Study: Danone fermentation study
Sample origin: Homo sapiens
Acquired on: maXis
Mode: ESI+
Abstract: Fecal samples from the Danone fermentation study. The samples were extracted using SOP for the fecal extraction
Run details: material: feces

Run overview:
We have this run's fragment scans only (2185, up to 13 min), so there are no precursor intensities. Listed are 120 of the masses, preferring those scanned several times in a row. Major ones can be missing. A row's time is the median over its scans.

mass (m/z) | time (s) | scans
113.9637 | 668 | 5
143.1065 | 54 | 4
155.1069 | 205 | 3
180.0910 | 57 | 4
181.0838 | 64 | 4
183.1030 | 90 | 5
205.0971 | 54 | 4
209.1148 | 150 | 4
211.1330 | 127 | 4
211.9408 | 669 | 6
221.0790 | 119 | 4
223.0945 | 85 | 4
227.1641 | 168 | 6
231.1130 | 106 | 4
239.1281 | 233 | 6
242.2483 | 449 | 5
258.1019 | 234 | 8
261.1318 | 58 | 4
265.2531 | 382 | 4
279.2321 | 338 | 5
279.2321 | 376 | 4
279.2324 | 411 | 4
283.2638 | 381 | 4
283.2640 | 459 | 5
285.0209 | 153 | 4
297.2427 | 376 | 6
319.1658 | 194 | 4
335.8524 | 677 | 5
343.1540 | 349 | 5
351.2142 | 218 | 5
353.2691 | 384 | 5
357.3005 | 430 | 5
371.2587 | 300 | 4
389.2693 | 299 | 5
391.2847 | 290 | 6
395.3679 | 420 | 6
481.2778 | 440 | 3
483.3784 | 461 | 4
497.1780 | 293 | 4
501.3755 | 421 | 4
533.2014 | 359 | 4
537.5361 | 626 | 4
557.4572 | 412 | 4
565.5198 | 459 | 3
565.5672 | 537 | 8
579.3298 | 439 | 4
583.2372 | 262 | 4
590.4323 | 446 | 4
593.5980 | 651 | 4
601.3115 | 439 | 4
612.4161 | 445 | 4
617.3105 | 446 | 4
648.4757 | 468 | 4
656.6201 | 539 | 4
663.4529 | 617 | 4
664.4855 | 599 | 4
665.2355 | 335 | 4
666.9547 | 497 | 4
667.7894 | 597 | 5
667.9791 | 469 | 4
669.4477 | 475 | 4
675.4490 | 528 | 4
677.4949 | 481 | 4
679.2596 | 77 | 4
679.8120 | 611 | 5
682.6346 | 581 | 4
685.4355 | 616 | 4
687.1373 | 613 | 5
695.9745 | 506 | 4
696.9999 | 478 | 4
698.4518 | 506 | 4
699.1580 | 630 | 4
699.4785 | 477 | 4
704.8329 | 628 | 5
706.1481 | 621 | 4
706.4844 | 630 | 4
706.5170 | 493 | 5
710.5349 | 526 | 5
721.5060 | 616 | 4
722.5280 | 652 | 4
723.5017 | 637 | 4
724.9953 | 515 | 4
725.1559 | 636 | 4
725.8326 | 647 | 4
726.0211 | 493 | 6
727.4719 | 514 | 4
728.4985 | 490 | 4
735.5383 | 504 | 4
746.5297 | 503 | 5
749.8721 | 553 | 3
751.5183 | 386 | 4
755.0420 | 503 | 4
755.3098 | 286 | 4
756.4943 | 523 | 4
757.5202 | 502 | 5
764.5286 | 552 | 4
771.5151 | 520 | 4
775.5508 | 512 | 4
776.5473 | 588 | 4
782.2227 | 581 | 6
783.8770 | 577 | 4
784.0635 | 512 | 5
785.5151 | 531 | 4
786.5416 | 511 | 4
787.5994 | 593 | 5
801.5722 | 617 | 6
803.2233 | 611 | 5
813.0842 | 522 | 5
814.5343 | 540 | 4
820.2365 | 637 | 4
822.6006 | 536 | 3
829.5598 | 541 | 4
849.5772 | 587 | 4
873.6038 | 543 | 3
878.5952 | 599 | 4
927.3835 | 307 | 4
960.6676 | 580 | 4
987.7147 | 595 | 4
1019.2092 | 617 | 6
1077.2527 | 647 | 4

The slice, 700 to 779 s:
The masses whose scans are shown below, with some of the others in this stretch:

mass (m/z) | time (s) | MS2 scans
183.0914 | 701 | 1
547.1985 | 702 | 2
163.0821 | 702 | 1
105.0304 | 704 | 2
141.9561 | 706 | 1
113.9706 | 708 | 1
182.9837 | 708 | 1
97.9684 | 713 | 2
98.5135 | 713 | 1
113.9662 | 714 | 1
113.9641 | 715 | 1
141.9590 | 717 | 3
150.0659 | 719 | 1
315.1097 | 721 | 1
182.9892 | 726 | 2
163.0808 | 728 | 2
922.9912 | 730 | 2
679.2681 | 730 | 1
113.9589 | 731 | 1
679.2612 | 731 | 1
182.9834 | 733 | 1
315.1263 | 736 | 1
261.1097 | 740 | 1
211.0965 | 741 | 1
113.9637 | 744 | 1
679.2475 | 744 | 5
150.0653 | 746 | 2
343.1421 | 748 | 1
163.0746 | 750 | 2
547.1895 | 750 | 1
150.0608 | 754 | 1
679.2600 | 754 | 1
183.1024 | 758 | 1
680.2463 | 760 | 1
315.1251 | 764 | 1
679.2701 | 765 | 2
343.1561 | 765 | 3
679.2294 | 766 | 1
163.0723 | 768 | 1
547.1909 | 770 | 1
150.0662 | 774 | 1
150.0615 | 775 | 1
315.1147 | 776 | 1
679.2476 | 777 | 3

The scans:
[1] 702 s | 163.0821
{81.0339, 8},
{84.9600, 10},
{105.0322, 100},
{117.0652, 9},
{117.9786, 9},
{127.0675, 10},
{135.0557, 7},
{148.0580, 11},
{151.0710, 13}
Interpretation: By mass alone: 117.0652 C4H9N2O2+.

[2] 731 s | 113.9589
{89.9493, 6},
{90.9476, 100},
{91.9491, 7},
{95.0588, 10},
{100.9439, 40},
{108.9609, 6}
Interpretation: Reads as inorganic or metal-containing ion. This scan alone may not settle the call.

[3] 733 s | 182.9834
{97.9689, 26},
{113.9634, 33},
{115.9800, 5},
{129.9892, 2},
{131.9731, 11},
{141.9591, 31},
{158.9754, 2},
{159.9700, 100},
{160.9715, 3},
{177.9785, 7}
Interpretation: Reads as inorganic or metal-containing ion.

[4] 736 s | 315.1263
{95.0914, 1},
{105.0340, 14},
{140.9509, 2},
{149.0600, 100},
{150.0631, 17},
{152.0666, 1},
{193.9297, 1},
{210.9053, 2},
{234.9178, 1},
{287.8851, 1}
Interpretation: Candidate ion formulas, none certain: C15H23O5S+ 0.16.

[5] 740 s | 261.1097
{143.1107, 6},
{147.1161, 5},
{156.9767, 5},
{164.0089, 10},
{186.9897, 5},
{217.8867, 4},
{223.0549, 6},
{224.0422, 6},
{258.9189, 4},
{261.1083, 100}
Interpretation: Ion formula C13H18NaO4+; adduct and structure open. Another ion of the same compound would help confirm this.

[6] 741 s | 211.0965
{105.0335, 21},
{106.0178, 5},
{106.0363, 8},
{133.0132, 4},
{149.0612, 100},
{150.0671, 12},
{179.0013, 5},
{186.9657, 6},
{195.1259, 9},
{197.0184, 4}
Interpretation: Ion formula C11H15O4+; adduct and structure open. This scan alone may not settle the call.

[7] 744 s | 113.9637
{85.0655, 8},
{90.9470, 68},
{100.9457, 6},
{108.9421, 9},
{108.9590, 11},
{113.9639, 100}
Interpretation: Reads as inorganic or metal-containing ion.

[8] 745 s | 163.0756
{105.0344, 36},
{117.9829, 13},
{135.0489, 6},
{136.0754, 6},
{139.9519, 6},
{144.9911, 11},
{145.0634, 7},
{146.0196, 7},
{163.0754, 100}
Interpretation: Likely formula C10H10O2 ([M+H]+, ion C10H11O2+).

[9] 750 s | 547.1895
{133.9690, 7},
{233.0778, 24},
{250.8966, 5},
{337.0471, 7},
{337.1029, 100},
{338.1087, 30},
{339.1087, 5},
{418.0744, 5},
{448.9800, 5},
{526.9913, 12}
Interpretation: Tentative composition C30H31N2O6S+. This scan alone may not settle the call.

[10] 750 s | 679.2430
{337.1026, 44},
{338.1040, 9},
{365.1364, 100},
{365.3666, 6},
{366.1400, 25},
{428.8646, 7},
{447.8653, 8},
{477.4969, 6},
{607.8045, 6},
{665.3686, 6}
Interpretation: Tentative composition C35H35N8O5S+. This scan alone may not settle the call.
Assigned peaks:
- 337.1026 C8H17N8O5S+
Chance of each structure for C35H34N8O5S [M+H]+:
- [C-]#[N+]C(=Cc1cc2c(s1)-c1ccc(N(C)CCOC(=O)NCc3ccc(COc4nc(N)nc5nc[nH]c45)cc3)cc1C2(C)C)C(=O)OC, p=0.19
- COC(=O)C(C#N)=Cc1cc2c(s1)-c1ccc(N(C)CCOC(=O)NCc3ccc(COc4nc(N)nc5nc[nH]c45)cc3)cc1C2(C)C, p=0.08
- something else, p=0.73

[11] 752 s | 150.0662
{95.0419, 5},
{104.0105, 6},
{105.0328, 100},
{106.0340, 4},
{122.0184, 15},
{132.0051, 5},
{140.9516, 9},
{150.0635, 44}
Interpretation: Ion formula C7H8N3O+; adduct and structure open.

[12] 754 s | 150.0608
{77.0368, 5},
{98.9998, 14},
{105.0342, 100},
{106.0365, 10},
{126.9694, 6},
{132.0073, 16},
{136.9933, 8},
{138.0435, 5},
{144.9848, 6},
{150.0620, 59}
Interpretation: Tentative composition C7H10NaO2+. The selected precursor is its M+1 isotope peak.

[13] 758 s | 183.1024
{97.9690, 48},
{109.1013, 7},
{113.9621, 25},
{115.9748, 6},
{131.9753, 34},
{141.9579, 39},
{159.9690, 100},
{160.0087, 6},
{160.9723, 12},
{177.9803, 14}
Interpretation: Reads as inorganic or metal-containing ion.

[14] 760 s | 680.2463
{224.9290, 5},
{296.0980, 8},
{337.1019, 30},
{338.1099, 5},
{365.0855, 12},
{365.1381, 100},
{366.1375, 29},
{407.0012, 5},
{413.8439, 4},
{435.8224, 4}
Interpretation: Tentative composition C35H35N8O5S+. The selected precursor is its M+1 isotope peak.

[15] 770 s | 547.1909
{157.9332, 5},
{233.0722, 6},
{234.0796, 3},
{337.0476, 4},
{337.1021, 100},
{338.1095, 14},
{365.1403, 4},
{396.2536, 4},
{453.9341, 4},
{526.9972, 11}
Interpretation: Tentative composition C30H31N2O6S+. This scan alone may not settle the call.
Assigned peaks:
- 337.0476 C14H13N2O6S+
- 338.1095 C27H14+•

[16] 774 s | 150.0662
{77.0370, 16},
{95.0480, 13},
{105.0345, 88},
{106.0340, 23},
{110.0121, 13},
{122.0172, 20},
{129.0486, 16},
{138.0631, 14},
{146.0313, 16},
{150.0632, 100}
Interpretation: Ion formula C7H8N3O+; adduct and structure open. This scan alone may not settle the call.

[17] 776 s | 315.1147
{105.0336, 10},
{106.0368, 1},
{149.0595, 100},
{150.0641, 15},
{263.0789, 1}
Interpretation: Candidate ion formulas, none certain: C18H20O3P+ 0.32; C19H20ClO2+ 0.28.

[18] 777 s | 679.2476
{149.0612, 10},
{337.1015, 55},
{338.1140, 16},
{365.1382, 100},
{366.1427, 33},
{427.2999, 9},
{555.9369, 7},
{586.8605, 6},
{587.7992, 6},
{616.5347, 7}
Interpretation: Likely formula C35H34N8O5S ([M+H]+, ion C35H35N8O5S+). This scan alone may not settle the call.
Chance of each structure for C35H34N8O5S [M+H]+:
- [C-]#[N+]C(=Cc1cc2c(s1)-c1ccc(N(C)CCOC(=O)NCc3ccc(COc4nc(N)nc5nc[nH]c45)cc3)cc1C2(C)C)C(=O)OC, p=0.22
- COC(=O)C(C#N)=Cc1cc2c(s1)-c1ccc(N(C)CCOC(=O)NCc3ccc(COc4nc(N)nc5nc[nH]c45)cc3)cc1C2(C)C, p=0.11
- something else, p=0.67

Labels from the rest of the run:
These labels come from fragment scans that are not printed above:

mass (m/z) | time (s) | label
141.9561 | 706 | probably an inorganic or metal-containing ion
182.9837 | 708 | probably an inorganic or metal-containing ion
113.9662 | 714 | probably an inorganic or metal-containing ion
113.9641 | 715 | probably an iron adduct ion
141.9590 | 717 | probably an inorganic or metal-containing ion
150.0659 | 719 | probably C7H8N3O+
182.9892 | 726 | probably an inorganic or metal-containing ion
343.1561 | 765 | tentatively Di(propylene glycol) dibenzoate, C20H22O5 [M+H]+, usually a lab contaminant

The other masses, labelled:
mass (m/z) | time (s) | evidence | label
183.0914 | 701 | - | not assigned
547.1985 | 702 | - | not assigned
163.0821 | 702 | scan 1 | not assigned
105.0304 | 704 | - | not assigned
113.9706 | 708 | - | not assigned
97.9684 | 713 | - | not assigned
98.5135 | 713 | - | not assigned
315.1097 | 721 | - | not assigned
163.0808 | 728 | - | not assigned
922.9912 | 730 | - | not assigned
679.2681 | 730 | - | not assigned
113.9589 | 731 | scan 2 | probably an inorganic or metal-containing ion
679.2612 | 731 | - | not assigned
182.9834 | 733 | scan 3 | probably an inorganic or metal-containing ion
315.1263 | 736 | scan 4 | not assigned
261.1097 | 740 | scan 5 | probably C13H18NaO4+
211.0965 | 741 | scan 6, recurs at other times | probably C11H15O4+ (perhaps background, or a peak's tail)
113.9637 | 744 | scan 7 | probably an inorganic or metal-containing ion
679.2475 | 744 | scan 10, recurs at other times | tentatively C35H35N8O5S+ (perhaps background, or a peak's tail)
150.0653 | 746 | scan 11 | probably C7H8N3O+
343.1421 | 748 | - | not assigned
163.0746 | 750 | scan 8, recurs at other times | probably C10H10O2 [M+H]+ (perhaps background, or a peak's tail)
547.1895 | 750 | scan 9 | tentatively C30H31N2O6S+
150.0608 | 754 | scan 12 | perhaps an isotope peak of C7H10NaO2+
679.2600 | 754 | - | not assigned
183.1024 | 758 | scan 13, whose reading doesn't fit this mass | not assigned
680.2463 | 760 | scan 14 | perhaps an isotope peak of C35H35N8O5S+
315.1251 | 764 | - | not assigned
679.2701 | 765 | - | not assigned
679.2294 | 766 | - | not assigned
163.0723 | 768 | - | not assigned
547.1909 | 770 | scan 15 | tentatively C30H31N2O6S+
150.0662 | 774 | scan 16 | probably C7H8N3O+
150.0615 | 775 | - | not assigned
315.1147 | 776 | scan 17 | not assigned
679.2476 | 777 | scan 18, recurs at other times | probably C35H34N8O5S [M+H]+ (perhaps background, or a peak's tail)